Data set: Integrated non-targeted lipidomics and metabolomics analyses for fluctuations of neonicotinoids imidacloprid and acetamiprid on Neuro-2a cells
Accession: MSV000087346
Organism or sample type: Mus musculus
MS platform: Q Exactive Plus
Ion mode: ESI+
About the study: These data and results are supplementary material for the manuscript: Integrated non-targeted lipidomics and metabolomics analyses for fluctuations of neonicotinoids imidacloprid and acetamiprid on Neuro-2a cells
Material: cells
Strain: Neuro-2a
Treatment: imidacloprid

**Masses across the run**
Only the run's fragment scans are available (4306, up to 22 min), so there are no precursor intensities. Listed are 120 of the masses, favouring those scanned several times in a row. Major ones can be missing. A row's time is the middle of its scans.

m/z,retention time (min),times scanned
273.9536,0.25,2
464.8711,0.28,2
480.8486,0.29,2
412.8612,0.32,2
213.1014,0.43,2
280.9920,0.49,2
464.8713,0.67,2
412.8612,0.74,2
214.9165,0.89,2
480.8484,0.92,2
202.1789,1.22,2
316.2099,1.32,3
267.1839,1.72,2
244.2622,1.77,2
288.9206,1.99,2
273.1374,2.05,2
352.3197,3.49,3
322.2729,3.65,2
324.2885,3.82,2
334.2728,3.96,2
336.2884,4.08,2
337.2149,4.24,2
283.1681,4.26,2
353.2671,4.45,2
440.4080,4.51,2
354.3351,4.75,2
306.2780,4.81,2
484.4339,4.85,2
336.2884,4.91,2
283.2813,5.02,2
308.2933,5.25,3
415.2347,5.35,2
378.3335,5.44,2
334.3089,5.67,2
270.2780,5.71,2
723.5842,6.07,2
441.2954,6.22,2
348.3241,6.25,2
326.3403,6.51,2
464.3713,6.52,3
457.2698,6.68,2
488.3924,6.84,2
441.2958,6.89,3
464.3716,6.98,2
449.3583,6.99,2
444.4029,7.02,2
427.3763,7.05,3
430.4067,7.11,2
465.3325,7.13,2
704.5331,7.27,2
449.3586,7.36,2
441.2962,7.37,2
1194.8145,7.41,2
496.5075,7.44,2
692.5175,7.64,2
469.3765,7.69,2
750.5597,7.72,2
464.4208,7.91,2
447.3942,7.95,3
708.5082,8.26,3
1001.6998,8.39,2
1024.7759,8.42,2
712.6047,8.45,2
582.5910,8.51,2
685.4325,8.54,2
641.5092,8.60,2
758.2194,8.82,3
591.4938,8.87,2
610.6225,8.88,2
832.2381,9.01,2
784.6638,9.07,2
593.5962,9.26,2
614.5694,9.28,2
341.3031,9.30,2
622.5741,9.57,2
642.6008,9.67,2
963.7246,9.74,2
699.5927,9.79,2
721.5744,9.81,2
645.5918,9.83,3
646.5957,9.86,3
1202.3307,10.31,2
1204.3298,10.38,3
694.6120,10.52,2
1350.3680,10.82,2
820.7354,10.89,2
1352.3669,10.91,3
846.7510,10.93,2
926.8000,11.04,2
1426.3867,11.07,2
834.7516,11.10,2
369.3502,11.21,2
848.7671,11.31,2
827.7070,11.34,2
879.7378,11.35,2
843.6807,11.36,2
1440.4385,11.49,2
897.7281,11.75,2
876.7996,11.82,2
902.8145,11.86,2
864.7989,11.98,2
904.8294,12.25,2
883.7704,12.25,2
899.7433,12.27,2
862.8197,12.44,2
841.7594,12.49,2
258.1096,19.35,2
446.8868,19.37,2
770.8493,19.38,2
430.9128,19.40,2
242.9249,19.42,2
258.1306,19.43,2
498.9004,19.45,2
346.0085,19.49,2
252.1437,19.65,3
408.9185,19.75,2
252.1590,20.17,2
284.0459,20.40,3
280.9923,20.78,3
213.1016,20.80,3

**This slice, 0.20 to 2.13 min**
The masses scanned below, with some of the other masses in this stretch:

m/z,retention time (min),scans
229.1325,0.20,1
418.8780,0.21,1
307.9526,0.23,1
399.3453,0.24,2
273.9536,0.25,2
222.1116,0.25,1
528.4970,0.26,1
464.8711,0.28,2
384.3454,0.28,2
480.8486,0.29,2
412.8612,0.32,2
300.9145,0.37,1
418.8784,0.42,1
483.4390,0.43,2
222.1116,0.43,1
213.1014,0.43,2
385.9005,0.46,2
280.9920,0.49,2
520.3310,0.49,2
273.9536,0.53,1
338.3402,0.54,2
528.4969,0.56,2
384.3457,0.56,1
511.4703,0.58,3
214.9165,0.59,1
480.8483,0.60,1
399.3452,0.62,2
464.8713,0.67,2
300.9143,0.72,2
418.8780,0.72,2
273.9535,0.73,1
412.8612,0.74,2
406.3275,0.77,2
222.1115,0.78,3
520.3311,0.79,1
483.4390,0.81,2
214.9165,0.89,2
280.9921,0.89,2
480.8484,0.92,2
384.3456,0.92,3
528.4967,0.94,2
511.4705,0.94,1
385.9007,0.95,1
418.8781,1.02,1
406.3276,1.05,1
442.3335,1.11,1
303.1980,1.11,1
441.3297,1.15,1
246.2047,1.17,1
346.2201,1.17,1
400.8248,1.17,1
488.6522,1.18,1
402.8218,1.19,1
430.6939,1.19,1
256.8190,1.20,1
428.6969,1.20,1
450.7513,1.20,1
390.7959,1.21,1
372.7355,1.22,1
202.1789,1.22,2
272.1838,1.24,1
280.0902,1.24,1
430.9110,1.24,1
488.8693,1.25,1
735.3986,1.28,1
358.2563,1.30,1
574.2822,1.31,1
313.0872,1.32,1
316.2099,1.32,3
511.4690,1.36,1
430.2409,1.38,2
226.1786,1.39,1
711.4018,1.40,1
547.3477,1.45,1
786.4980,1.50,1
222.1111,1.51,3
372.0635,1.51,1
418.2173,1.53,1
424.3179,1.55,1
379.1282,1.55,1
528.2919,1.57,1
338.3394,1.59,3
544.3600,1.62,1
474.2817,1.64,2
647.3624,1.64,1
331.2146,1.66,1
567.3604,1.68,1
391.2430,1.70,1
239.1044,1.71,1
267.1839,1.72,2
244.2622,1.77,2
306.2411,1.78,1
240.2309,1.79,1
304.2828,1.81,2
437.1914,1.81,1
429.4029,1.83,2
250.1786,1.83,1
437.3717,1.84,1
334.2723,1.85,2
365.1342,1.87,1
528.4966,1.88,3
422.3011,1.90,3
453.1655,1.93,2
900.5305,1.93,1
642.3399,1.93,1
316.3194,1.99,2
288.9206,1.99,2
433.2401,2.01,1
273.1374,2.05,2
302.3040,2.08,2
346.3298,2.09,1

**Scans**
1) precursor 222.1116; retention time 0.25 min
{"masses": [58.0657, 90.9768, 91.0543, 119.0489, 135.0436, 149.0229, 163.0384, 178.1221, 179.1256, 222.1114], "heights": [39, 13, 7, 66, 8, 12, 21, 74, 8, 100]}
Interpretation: Composition C12H16NO3+; not identified further.
Fragment ions:
  m/z 222.1114 C12H16NO3+ (precursor)
  m/z 178.1221 C11H16NO+ (loss of CO2)
  m/z 163.0384 C9H7O3+ (loss of C3H9N)
  m/z 149.0229 C8H5O3+ (loss of C4H11N)
  m/z 135.0436 C8H7O2+ (loss of C4H9NO)
  m/z 119.0489 C8H7O+
  m/z 91.0543 C7H7+
  m/z 58.0657 C3H8N+
Structure candidates for C12H16NO3 [M]+, most likely first:
  C[N+](C)(C)CC(=O)c1ccc(C(=O)O)cc1 (in silico), p=0.09
  C[N+](C)(C)C(C(=O)O)C(=O)c1ccccc1 (in silico), p=0.07
  not listed, p=0.84

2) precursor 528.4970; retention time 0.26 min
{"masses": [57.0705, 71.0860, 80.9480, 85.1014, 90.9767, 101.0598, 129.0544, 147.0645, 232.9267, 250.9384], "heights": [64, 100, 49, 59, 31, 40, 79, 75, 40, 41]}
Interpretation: Composition C32H66NO4+; not identified further. This ion alone may not settle the call.
Fragment ions:
  m/z 147.0645 C6H11O4+
  m/z 129.0544 C6H9O3+
  m/z 101.0598 C5H9O2+
  m/z 85.1014 C6H13+
  m/z 71.0860 C5H11+
  m/z 57.0705 C4H9+

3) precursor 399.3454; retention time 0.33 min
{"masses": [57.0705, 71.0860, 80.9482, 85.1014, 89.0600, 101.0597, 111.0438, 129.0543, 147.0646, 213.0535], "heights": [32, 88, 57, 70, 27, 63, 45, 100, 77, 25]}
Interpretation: Likely formula C24H46O4 ([M+H]+, ion C24H47O4+).
Fragment ions:
  m/z 147.0646 C6H11O4+
  m/z 129.0543 C6H9O3+
  m/z 111.0438 C6H7O2+
  m/z 101.0597 C5H9O2+
  m/z 85.1014 C6H13+
  m/z 71.0860 C5H11+
  m/z 57.0705 C4H9+
Structure candidates for C24H46O4 [M+H]+, most likely first:
  bis(7-methyloctyl) hexanedioate, CC(C)CCCCCCOC(=O)CCCCC(=O)OCCCCCCC(C)C, p=0.17
  6-(16-methylheptadecoxy)-6-oxohexanoic acid, CC(C)CCCCCCCCCCCCCCCOC(=O)CCCCC(=O)O, p=0.05
  dinonyl hexanedioate, CCCCCCCCCOC(=O)CCCCC(=O)OCCCCCCCCC, p=0.03
  6-octadecoxy-6-oxohexanoic acid, CCCCCCCCCCCCCCCCCCOC(=O)CCCCC(=O)O, p=0.03
  not listed, p=0.72

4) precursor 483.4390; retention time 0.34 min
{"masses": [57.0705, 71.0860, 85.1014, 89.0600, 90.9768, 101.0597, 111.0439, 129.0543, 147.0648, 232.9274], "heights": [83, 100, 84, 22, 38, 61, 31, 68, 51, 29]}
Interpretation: Likely formula C30H58O4 ([M+H]+, ion C30H59O4+).
Fragment ions:
  m/z 147.0648 C6H11O4+
  m/z 129.0543 C6H9O3+
  m/z 111.0439 C6H7O2+
  m/z 101.0597 C5H9O2+
  m/z 85.1014 C6H13+
  m/z 71.0860 C5H11+
  m/z 57.0705 C4H9+
Structure candidates for C30H58O4 [M+H]+, most likely first:
  bis(10-methylundecyl) hexanedioate, CC(C)CCCCCCCCCOC(=O)CCCCC(=O)OCCCCCCCCCC(C)C, p=0.24
  didodecyl hexanedioate, CCCCCCCCCCCCOC(=O)CCCCC(=O)OCCCCCCCCCCCC, p=0.09
  bis(2-ethyldecyl) hexanedioate, CCCCCCCCC(CC)COC(=O)CCCCC(=O)OCC(CC)CCCCCCCC, p=0.05
  bis(2-butyloctyl) hexanedioate, CCCCCCC(CCCC)COC(=O)CCCCC(=O)OCC(CCCC)CCCCCC, p=0.04
  not listed, p=0.58

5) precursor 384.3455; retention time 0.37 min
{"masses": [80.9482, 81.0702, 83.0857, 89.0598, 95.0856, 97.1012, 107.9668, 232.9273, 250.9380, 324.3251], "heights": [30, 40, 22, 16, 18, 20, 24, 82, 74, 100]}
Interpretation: Composition C23H46NO3+; not identified further.
Fragment ions:
  m/z 324.3251 C21H42NO+ (loss of C2H4O2)
  m/z 97.1012 C7H13+
  m/z 95.0856 C7H11+
  m/z 83.0857 C6H11+
  m/z 81.0702 C6H9+

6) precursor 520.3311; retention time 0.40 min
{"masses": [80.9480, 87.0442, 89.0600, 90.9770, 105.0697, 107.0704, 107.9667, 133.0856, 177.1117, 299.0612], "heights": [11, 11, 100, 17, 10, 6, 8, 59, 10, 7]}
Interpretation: Composition C22H50NO12+; not identified further.
Fragment ions:
  m/z 177.1117 C8H17O4+
  m/z 133.0856 C6H13O3+
  m/z 107.0704 C4H11O3+
  m/z 105.0697 C8H9+
  m/z 89.0600 C4H9O2+
  m/z 87.0442 C4H7O2+

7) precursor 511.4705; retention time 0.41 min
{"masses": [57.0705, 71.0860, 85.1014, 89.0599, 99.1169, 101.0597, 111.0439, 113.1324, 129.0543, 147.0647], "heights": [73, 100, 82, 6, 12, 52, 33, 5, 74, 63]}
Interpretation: Composition C32H63O4+; not identified further.
Fragment ions:
  m/z 147.0647 C6H11O4+
  m/z 129.0543 C6H9O3+
  m/z 113.1324 C8H17+
  m/z 111.0439 C6H7O2+
  m/z 101.0597 C5H9O2+
  m/z 99.1169 C7H15+
  m/z 85.1014 C6H13+
  m/z 71.0860 C5H11+
  m/z 57.0705 C4H9+

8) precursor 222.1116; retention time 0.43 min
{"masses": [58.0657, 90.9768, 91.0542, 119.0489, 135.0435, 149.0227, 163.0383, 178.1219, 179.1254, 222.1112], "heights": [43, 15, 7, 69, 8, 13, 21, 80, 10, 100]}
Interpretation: Composition C12H16NO3+; not identified further.
Fragment ions:
  m/z 222.1112 C12H16NO3+ (precursor)
  m/z 178.1219 C11H16NO+ (loss of CO2)
  m/z 163.0383 C9H7O3+ (loss of C3H9N)
  m/z 149.0227 C8H5O3+ (loss of C4H11N)
  m/z 135.0435 C8H7O2+ (loss of C4H9NO)
  m/z 119.0489 C8H7O+
  m/z 91.0542 C7H7+
  m/z 58.0657 C3H8N+
Structure candidates for C12H16NO3 [M]+, most likely first:
  C[N+](C)(C)CC(=O)c1ccc(C(=O)O)cc1 (in silico), p=0.09
  C[N+](C)(C)C(C(=O)O)C(=O)c1ccccc1 (in silico), p=0.07
  not listed, p=0.84

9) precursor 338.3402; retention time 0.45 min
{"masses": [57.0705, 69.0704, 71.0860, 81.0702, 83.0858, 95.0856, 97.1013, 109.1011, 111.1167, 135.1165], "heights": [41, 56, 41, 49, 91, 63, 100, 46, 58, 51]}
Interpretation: Composition C22H44NO+; not identified further.
Fragment ions:
  m/z 135.1165 C10H15+
  m/z 111.1167 C8H15+
  m/z 109.1011 C8H13+
  m/z 97.1013 C7H13+
  m/z 95.0856 C7H11+
  m/z 83.0858 C6H11+
  m/z 81.0702 C6H9+
  m/z 71.0860 C5H11+
  m/z 69.0704 C5H9+
  m/z 57.0705 C4H9+

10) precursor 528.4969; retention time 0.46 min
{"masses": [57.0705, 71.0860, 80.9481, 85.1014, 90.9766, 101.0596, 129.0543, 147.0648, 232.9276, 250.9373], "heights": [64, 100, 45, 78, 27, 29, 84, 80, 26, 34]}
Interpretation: Composition C32H66NO4+; not identified further. This ion alone may not settle the call.
Fragment ions:
  m/z 147.0648 C6H11O4+
  m/z 129.0543 C6H9O3+
  m/z 101.0596 C5H9O2+
  m/z 85.1014 C6H13+
  m/z 71.0860 C5H11+
  m/z 57.0705 C4H9+

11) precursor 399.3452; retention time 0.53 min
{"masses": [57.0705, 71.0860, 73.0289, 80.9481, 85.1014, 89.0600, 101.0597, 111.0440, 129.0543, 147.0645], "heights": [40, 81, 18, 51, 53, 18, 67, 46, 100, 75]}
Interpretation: Likely formula C24H46O4 ([M+H]+, ion C24H47O4+).
Fragment ions:
  m/z 147.0645 C6H11O4+
  m/z 129.0543 C6H9O3+
  m/z 111.0440 C6H7O2+
  m/z 101.0597 C5H9O2+
  m/z 85.1014 C6H13+
  m/z 73.0289 C3H5O2+
  m/z 71.0860 C5H11+
  m/z 57.0705 C4H9+
Structure candidates for C24H46O4 [M+H]+, most likely first:
  bis(7-methyloctyl) hexanedioate, CC(C)CCCCCCOC(=O)CCCCC(=O)OCCCCCCC(C)C, p=0.17
  6-(16-methylheptadecoxy)-6-oxohexanoic acid, CC(C)CCCCCCCCCCCCCCCOC(=O)CCCCC(=O)O, p=0.05
  dinonyl hexanedioate, CCCCCCCCCOC(=O)CCCCC(=O)OCCCCCCCCC, p=0.03
  6-octadecoxy-6-oxohexanoic acid, CCCCCCCCCCCCCCCCCCOC(=O)CCCCC(=O)O, p=0.03
  not listed, p=0.72

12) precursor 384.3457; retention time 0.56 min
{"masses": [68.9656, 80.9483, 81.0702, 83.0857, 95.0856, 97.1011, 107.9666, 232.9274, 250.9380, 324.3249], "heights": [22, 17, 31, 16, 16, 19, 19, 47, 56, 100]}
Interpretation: Composition C23H46NO3+; not identified further.
Fragment ions:
  m/z 324.3249 C21H42NO+ (loss of C2H4O2)
  m/z 97.1011 C7H13+
  m/z 95.0856 C7H11+
  m/z 83.0857 C6H11+
  m/z 81.0702 C6H9+

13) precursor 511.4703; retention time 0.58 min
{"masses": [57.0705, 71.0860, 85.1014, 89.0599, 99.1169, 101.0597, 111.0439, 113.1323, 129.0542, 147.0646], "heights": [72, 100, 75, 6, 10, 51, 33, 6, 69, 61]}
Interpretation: Composition C32H63O4+; not identified further.
Fragment ions:
  m/z 147.0646 C6H11O4+
  m/z 129.0542 C6H9O3+
  m/z 113.1323 C8H17+
  m/z 111.0439 C6H7O2+
  m/z 101.0597 C5H9O2+
  m/z 99.1169 C7H15+
  m/z 85.1014 C6H13+
  m/z 71.0860 C5H11+
  m/z 57.0705 C4H9+

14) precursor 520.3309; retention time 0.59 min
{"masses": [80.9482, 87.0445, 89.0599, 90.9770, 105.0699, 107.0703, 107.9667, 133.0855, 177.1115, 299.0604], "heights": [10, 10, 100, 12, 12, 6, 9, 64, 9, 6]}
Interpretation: Level 3: C22H46O12 | [M+NH4]+ | undecaethylene glycol or isomer | OCCOCCOCCOCCOCCOCCOCCOCCOCCOCCOCCO.
Fragment ions:
  m/z 177.1115 C8H17O4+
  m/z 133.0855 C6H13O3+
  m/z 89.0599 C4H9O2+
  m/z 87.0445 C4H7O2+

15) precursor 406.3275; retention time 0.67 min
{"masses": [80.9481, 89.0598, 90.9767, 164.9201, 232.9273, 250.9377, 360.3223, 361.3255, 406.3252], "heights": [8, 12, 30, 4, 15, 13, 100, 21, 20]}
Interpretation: Composition C23H45NNaO3+; not identified further. This ion alone may not settle the call.
Fragment ions:
  m/z 406.3252 C23H45NNaO3+ (precursor)
  m/z 360.3223 C22H43NNaO+ (loss of CH2O2)

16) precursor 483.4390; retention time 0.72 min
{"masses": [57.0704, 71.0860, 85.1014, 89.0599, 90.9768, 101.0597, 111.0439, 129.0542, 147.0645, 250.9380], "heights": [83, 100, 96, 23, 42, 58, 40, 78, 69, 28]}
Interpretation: Likely formula C30H58O4 ([M+H]+, ion C30H59O4+).
Fragment ions:
  m/z 147.0645 C6H11O4+
  m/z 129.0542 C6H9O3+
  m/z 111.0439 C6H7O2+
  m/z 101.0597 C5H9O2+
  m/z 85.1014 C6H13+
  m/z 71.0860 C5H11+
  m/z 57.0704 C4H9+
Structure candidates for C30H58O4 [M+H]+, most likely first:
  bis(10-methylundecyl) hexanedioate, CC(C)CCCCCCCCCOC(=O)CCCCC(=O)OCCCCCCCCCC(C)C, p=0.24
  didodecyl hexanedioate, CCCCCCCCCCCCOC(=O)CCCCC(=O)OCCCCCCCCCCCC, p=0.09
  bis(2-ethyldecyl) hexanedioate, CCCCCCCCC(CC)COC(=O)CCCCC(=O)OCC(CC)CCCCCCCC, p=0.05
  bis(2-butyloctyl) hexanedioate, CCCCCCC(CCCC)COC(=O)CCCCC(=O)OCC(CCCC)CCCCCC, p=0.04
  not listed, p=0.58

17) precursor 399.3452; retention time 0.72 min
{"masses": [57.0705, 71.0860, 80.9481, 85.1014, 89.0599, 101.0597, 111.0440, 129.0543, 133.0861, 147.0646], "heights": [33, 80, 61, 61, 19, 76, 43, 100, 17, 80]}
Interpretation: Likely formula C24H46O4 ([M+H]+, ion C24H47O4+).
Fragment ions:
  m/z 147.0646 C6H11O4+
  m/z 129.0543 C6H9O3+
  m/z 111.0440 C6H7O2+
  m/z 101.0597 C5H9O2+
  m/z 85.1014 C6H13+
  m/z 71.0860 C5H11+
  m/z 57.0705 C4H9+
Structure candidates for C24H46O4 [M+H]+, most likely first:
  bis(7-methyloctyl) hexanedioate, CC(C)CCCCCCOC(=O)CCCCC(=O)OCCCCCCC(C)C, p=0.17
  6-(16-methylheptadecoxy)-6-oxohexanoic acid, CC(C)CCCCCCCCCCCCCCCOC(=O)CCCCC(=O)O, p=0.05
  dinonyl hexanedioate, CCCCCCCCCOC(=O)CCCCC(=O)OCCCCCCCCC, p=0.03
  6-octadecoxy-6-oxohexanoic acid, CCCCCCCCCCCCCCCCCCOC(=O)CCCCC(=O)O, p=0.03
  not listed, p=0.72

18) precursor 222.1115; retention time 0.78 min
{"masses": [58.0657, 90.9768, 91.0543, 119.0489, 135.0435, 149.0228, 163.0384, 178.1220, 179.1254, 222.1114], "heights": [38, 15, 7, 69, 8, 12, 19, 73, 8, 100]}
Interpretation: Composition C12H16NO3+; not identified further.
Fragment ions:
  m/z 222.1114 C12H16NO3+ (precursor)
  m/z 178.1220 C11H16NO+ (loss of CO2)
  m/z 163.0384 C9H7O3+ (loss of C3H9N)
  m/z 149.0228 C8H5O3+ (loss of C4H11N)
  m/z 135.0435 C8H7O2+ (loss of C4H9NO)
  m/z 119.0489 C8H7O+
  m/z 91.0543 C7H7+
  m/z 58.0657 C3H8N+
Structure candidates for C12H16NO3 [M]+, most likely first:
  C[N+](C)(C)CC(=O)c1ccc(C(=O)O)cc1 (in silico), p=0.09
  C[N+](C)(C)C(C(=O)O)C(=O)c1ccccc1 (in silico), p=0.07
  not listed, p=0.84

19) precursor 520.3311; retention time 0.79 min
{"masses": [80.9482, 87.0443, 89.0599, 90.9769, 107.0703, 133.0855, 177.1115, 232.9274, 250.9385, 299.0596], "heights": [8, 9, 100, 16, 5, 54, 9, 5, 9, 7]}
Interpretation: C22H46O12, [M+NH4]+: undecaethylene glycol or an isomer (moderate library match). O(CCOCCOCCO)CCOCCOCCOCCOCCOCCOCCOCCO.
Fragment ions:
  m/z 177.1115 C8H17O4+
  m/z 133.0855 C6H13O3+
  m/z 89.0599 C4H9O2+
  m/z 87.0443 C4H7O2+

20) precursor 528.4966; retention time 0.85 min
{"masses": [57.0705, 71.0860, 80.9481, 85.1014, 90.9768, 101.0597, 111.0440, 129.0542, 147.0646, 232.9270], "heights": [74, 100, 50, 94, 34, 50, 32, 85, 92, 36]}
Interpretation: Composition C32H66NO4+; not identified further. This ion alone may not settle the call.
Fragment ions:
  m/z 147.0646 C6H11O4+
  m/z 129.0542 C6H9O3+
  m/z 111.0440 C6H7O2+
  m/z 101.0597 C5H9O2+
  m/z 85.1014 C6H13+
  m/z 71.0860 C5H11+
  m/z 57.0705 C4H9+

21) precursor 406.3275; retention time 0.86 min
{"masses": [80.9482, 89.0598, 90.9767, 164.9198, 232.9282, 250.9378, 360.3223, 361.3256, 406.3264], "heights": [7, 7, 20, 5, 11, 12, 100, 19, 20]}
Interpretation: Composition C23H45NNaO3+; not identified further. This ion alone may not settle the call.
Fragment ions:
  m/z 406.3264 C23H45NNaO3+ (precursor)
  m/z 360.3223 C22H43NNaO+ (loss of CH2O2)

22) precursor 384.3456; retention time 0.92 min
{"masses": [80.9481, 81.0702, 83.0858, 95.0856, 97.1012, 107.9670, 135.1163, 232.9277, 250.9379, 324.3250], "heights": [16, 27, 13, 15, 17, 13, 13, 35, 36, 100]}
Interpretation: Composition C23H46NO3+; not identified further.
Fragment ions:
  m/z 324.3250 C21H42NO+ (loss of C2H4O2)
  m/z 135.1163 C10H15+
  m/z 97.1012 C7H13+
  m/z 95.0856 C7H11+
  m/z 83.0858 C6H11+
  m/z 81.0702 C6H9+

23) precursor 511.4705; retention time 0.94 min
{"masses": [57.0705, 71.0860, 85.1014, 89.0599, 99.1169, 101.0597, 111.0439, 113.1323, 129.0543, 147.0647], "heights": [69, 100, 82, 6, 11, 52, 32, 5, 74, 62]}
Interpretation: Composition C32H63O4+; not identified further. Likely class: Fatty Acyls.
Fragment ions:
  m/z 147.0647 C6H11O4+
  m/z 129.0543 C6H9O3+
  m/z 113.1323 C8H17+
  m/z 111.0439 C6H7O2+
  m/z 101.0597 C5H9O2+
  m/z 99.1169 C7H15+
  m/z 85.1014 C6H13+
  m/z 71.0860 C5H11+
  m/z 57.0705 C4H9+

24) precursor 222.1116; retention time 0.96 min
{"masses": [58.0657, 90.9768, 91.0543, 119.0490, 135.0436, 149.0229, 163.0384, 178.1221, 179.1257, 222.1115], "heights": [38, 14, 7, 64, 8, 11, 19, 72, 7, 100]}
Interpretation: Composition C12H16NO3+; not identified further.
Fragment ions:
  m/z 222.1115 C12H16NO3+ (precursor)
  m/z 178.1221 C11H16NO+ (loss of CO2)
  m/z 163.0384 C9H7O3+ (loss of C3H9N)
  m/z 149.0229 C8H5O3+ (loss of C4H11N)
  m/z 135.0436 C8H7O2+ (loss of C4H9NO)
  m/z 119.0490 C8H7O+
  m/z 91.0543 C7H7+
  m/z 58.0657 C3H8N+
Structure candidates for C12H16NO3 [M]+, most likely first:
  C[N+](C)(C)CC(=O)c1ccc(C(=O)O)cc1 (in silico), p=0.09
  C[N+](C)(C)C(C(=O)O)C(=O)c1ccccc1 (in silico), p=0.07
  not listed, p=0.84

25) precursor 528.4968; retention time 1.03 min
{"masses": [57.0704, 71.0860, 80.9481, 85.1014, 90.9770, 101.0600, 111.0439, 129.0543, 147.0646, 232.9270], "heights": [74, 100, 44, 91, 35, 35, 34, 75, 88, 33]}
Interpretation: Composition C32H66NO4+; not identified further. This ion alone may not settle the call.
Fragment ions:
  m/z 147.0646 C6H11O4+
  m/z 129.0543 C6H9O3+
  m/z 111.0439 C6H7O2+
  m/z 101.0600 C5H9O2+
  m/z 85.1014 C6H13+
  m/z 71.0860 C5H11+
  m/z 57.0704 C4H9+

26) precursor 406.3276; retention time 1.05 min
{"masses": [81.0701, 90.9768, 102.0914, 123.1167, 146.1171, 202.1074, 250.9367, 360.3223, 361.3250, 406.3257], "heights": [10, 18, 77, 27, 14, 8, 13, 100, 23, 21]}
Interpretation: Composition C23H45NNaO3+; not identified further. This ion alone may not settle the call.
Fragment ions:
  m/z 406.3257 C23H45NNaO3+ (precursor)
  m/z 360.3223 C22H43NNaO+ (loss of CH2O2)
  m/z 146.1171 C7H16NO2+
  m/z 102.0914 C5H12NO+
  m/z 81.0701 C6H9+

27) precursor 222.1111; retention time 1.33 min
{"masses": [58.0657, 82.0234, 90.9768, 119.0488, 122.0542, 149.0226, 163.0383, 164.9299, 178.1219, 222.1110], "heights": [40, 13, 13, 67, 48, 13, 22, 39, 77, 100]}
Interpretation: Composition C12H16NO3+; not identified further.
Fragment ions:
  m/z 222.1110 C12H16NO3+ (precursor)
  m/z 178.1219 C11H16NO+ (loss of CO2)
  m/z 163.0383 C9H7O3+ (loss of C3H9N)
  m/z 149.0226 C8H5O3+ (loss of C4H11N)
  m/z 119.0488 C8H7O+
  m/z 58.0657 C3H8N+
Structure candidates for C12H16NO3 [M]+, most likely first:
  C[N+](C)(C)CC(=O)c1ccc(C(=O)O)cc1 (in silico), p=0.09
  C[N+](C)(C)C(C(=O)O)C(=O)c1ccccc1 (in silico), p=0.07
  not listed, p=0.84

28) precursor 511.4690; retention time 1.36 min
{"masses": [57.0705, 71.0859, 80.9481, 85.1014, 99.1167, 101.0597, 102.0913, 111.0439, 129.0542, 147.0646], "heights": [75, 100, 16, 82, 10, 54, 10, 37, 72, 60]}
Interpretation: Composition C32H63O4+; not identified further. Likely class: Fatty Acyls.
Fragment ions:
  m/z 147.0646 C6H11O4+
  m/z 129.0542 C6H9O3+
  m/z 111.0439 C6H7O2+
  m/z 101.0597 C5H9O2+
  m/z 99.1167 C7H15+
  m/z 85.1014 C6H13+
  m/z 71.0859 C5H11+
  m/z 57.0705 C4H9+

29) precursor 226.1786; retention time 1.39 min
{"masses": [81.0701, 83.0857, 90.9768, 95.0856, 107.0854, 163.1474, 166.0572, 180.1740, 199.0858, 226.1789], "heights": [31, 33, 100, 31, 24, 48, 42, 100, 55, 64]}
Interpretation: Tentative composition C13H24NO2+. A better scan would help confirm this.
Fragment ions:
  m/z 226.1789 C13H24NO2+ (precursor)
  m/z 180.1740 C12H22N+ (loss of CH2O2)
  m/z 163.1474 C12H19+ (loss of CH5NO2)
  m/z 107.0854 C8H11+
  m/z 95.0856 C7H11+
  m/z 83.0857 C6H11+
  m/z 81.0701 C6H9+

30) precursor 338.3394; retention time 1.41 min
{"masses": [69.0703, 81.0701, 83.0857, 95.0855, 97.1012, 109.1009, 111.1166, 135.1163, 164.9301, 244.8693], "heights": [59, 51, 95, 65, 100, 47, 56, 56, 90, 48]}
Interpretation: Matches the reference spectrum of FA 22:1 amide: C22H43NO, ion [M+H]+. Double-bond position and branching are not determined.
Fragment ions:
  m/z 135.1163 C10H15+
  m/z 111.1166 C8H15+
  m/z 109.1009 C8H13+
  m/z 97.1012 C7H13+
  m/z 95.0855 C7H11+
  m/z 83.0857 C6H11+
  m/z 81.0701 C6H9+
  m/z 69.0703 C5H9+

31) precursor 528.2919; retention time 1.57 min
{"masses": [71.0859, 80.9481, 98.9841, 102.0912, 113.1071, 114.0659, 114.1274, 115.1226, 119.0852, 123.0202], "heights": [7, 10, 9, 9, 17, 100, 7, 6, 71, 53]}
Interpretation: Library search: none. No formula scored well. Fragments with one fitting formula: 119.0852 C9H11+, 115.1226 C6H15N2+, 114.1274 C7H16N+, 114.0659 C4H8N3O+, 113.1071 C6H13N2+, 71.0859 C5H11+.

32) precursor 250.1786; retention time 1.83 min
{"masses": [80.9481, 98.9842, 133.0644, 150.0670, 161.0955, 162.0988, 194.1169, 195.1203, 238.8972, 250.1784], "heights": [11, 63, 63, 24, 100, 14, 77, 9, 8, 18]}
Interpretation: Likely formula C15H23NO2 ([M+H]+, ion C15H24NO2+).
Fragment ions:
  m/z 250.1784 C15H24NO2+ (precursor)
  m/z 194.1169 C11H16NO2+ (loss of C4H8)
  m/z 161.0955 C11H13O+ (loss of C4H11NO)
  m/z 150.0670 C9H10O2+•
  m/z 133.0644 C9H9O+

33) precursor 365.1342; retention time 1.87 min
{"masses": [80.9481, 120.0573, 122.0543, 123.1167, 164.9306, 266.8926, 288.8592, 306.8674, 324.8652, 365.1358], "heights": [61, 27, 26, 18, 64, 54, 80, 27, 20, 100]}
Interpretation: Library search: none. No formula scored well.

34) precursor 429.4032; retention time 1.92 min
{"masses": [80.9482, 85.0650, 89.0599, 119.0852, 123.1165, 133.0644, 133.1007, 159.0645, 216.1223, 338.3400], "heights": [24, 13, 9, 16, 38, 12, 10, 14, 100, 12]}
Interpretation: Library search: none. No formula scored well. Precursor loses C3H9NO2 to 338.3400. Fragments with one fitting formula: 133.1007 C10H13+, 119.0852 C9H11+, 89.0599 C4H9O2+, 85.0650 C5H9O+.

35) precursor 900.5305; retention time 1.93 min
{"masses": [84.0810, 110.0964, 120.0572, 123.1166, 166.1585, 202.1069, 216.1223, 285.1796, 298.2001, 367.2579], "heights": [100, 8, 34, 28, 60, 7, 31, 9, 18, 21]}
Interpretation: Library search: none. No formula scored well. Fragments with one fitting formula: 166.1585 C11H20N+, 110.0964 C7H12N+, 84.0810 C5H10N+. Possible markers: 84.0810 (lysine or pipecolate immonium).

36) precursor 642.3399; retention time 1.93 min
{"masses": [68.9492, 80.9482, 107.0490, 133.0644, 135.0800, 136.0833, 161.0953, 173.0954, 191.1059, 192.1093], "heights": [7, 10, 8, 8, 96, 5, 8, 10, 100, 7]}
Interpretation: [M+NH4]+ of C39H44O7; best candidate, uncertain: CC(C)(c1ccc(OCC(O)COc2ccc(C(C)(C)c3ccc(OCC4CO4)cc3)cc2)cc1)c1ccc(OCC2CO2)cc1.
Fragment ions:
  m/z 191.1059 C12H15O2+
  m/z 173.0954 C12H13O+
  m/z 161.0953 C11H13O+
  m/z 135.0800 C9H11O+
  m/z 133.0644 C9H9O+
  m/z 107.0490 C7H7O+
Structure candidates for C39H44O7 [M+NH4]+, most likely first:
  CC(C)(c1ccc(OCC(O)COc2ccc(C(C)(C)c3ccc(OCC4CO4)cc3)cc2)cc1)c1ccc(OCC2CO2)cc1, p=0.69
  not listed, p=0.31

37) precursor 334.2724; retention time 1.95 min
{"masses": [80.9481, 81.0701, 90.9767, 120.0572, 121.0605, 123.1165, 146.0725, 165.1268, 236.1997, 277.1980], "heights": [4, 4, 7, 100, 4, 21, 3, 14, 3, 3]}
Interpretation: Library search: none. Formula candidates: C21H36NO2+ 0.84. The first would be C21H35NO2 as [M+H]+. If C21H36NO2+: peaks explained: 165.1268 C11H17O+, 81.0701 C6H9+.

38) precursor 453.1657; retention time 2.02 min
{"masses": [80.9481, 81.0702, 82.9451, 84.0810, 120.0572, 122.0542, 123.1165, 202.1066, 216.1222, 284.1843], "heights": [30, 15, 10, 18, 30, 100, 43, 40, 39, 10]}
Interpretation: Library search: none. No formula scored well. Fragments with one fitting formula: 84.0810 C5H10N+, 81.0702 C6H9+. Possible markers: 84.0810 (lysine or pipecolate immonium).

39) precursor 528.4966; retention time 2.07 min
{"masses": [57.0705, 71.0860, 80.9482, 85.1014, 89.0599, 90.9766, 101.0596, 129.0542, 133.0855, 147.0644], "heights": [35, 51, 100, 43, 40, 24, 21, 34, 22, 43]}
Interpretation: Tentative composition C32H66NO4+. This ion alone may not settle the call.
Fragment ions:
  m/z 147.0644 C6H11O4+
  m/z 129.0542 C6H9O3+
  m/z 101.0596 C5H9O2+
  m/z 85.1014 C6H13+
  m/z 71.0860 C5H11+
  m/z 57.0705 C4H9+

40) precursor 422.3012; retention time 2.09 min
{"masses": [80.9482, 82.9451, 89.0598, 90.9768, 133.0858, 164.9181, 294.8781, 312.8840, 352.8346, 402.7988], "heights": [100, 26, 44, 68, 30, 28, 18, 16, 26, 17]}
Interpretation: Tentative composition C23H45KNO3+. This ion alone may not settle the call. Some main peaks are unassigned, so the spectrum may be mixed.

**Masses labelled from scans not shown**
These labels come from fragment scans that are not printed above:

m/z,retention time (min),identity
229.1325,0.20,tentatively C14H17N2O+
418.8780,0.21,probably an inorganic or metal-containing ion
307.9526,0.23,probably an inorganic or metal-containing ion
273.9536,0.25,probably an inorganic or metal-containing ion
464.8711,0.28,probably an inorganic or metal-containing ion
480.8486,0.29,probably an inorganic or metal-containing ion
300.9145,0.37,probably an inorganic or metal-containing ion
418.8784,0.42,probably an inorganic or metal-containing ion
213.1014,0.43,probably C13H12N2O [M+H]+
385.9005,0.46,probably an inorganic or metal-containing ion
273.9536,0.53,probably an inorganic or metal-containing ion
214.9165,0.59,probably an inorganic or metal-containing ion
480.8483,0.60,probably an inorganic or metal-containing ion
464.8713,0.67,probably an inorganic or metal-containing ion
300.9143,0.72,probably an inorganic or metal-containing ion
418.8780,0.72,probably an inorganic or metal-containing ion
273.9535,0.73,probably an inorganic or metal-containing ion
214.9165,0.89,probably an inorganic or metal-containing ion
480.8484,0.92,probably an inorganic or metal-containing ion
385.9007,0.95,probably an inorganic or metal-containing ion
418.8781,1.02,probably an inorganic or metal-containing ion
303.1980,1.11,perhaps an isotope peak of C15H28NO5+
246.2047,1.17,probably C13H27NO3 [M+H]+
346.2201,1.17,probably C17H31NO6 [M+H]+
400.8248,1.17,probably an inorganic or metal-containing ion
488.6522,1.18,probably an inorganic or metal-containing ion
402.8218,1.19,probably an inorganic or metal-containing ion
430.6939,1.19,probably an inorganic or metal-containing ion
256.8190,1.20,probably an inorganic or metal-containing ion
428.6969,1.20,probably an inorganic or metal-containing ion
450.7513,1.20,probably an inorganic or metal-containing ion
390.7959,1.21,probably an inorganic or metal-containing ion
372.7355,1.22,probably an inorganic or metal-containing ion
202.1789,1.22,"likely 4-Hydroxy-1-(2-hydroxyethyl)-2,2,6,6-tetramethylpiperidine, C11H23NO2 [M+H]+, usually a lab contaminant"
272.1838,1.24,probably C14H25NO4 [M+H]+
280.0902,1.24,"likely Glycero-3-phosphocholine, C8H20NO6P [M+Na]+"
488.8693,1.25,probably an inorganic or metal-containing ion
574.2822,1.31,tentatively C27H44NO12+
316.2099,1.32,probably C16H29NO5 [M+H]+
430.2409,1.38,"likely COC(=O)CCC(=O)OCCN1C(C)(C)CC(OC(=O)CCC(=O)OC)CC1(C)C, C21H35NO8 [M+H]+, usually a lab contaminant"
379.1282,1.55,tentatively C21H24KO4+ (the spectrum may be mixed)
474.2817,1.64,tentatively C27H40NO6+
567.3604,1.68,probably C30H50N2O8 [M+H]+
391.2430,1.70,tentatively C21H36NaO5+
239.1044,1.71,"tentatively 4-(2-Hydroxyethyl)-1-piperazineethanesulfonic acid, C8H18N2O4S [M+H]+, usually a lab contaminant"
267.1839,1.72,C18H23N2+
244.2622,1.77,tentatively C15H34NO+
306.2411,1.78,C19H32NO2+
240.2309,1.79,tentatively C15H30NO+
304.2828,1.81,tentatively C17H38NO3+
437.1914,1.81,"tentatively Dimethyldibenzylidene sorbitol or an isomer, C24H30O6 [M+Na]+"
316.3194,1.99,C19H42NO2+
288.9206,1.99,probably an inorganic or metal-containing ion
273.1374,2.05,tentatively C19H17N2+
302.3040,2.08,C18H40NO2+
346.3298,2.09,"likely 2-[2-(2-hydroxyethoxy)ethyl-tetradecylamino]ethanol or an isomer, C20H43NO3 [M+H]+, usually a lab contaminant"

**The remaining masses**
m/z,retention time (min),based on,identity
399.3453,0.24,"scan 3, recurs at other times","probably C24H46O4 [M+H]+ (perhaps background, or a peak's tail)"
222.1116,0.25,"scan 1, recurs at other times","C12H16NO3+ (perhaps background, or a peak's tail)"
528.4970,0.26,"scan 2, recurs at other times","probably C32H66NO4+ (perhaps background, or a peak's tail)"
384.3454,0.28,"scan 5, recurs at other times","C23H46NO3+ (perhaps background, or a peak's tail)"
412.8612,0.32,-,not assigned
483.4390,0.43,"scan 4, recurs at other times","probably C30H58O4 [M+H]+ (perhaps background, or a peak's tail)"
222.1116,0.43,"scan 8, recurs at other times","C12H16NO3+ (perhaps background, or a peak's tail)"
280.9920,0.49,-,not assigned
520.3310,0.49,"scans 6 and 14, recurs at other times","tentatively undecaethylene glycol or an isomer, C22H46O12 [M+NH4]+, usually a lab contaminant (perhaps background, or a peak's tail)"
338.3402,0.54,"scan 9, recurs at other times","C22H44NO+ (perhaps background, or a peak's tail)"
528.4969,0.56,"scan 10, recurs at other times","probably C32H66NO4+ (perhaps background, or a peak's tail)"
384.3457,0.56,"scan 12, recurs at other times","C23H46NO3+ (perhaps background, or a peak's tail)"
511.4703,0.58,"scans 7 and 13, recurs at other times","C32H63O4+ (perhaps background, or a peak's tail)"
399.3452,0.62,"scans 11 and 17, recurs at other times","probably C24H46O4 [M+H]+ (perhaps background, or a peak's tail)"
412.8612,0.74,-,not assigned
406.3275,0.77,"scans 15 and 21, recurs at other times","probably C23H45NNaO3+ (perhaps background, or a peak's tail)"
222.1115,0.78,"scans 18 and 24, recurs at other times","C12H16NO3+ (perhaps background, or a peak's tail)"
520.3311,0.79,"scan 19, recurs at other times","tentatively undecaethylene glycol or an isomer, C22H46O12 [M+NH4]+, usually a lab contaminant (perhaps background, or a peak's tail)"
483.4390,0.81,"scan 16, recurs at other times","probably C30H58O4 [M+H]+ (perhaps background, or a peak's tail)"
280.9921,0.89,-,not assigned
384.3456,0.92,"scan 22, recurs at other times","C23H46NO3+ (perhaps background, or a peak's tail)"
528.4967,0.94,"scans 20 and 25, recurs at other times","probably C32H66NO4+ (perhaps background, or a peak's tail)"
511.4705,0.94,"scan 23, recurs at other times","C32H63O4+ (perhaps background, or a peak's tail)"
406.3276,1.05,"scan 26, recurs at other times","probably C23H45NNaO3+ (perhaps background, or a peak's tail)"
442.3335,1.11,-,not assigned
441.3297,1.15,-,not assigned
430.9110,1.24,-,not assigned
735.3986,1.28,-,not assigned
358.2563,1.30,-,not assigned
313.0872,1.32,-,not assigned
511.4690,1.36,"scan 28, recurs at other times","C32H63O4+ (perhaps background, or a peak's tail)"
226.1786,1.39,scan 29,tentatively C13H24NO2+
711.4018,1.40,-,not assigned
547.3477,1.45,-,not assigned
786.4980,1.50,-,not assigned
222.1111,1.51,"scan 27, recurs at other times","C12H16NO3+ (perhaps background, or a peak's tail)"
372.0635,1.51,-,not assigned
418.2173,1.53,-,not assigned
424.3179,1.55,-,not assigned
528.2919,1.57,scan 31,not assigned
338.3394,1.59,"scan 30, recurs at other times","putatively FA 22:1 amide, C22H43NO [M+H]+, usually a lab contaminant (perhaps background, or a peak's tail)"
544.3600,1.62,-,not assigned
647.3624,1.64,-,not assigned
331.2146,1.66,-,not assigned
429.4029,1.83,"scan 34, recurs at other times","not assigned (perhaps background, or a peak's tail)"
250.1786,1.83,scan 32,probably C15H23NO2 [M+H]+
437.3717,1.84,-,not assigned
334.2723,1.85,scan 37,not assigned
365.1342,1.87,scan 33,not assigned
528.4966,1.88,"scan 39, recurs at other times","tentatively C32H66NO4+ (perhaps background, or a peak's tail)"
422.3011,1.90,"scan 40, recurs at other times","tentatively C23H45KNO3+ (the spectrum may be mixed) (perhaps background, or a peak's tail)"
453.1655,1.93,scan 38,not assigned
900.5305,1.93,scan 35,not assigned
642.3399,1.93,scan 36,"tentatively CC(C)(c1ccc(OCC(O)COc2ccc(C(C)(C)c3ccc(OCC4CO4)cc3)cc2)cc1)c1ccc(OCC2CO2)cc1, C39H44O7 [M+NH4]+, usually a lab contaminant"
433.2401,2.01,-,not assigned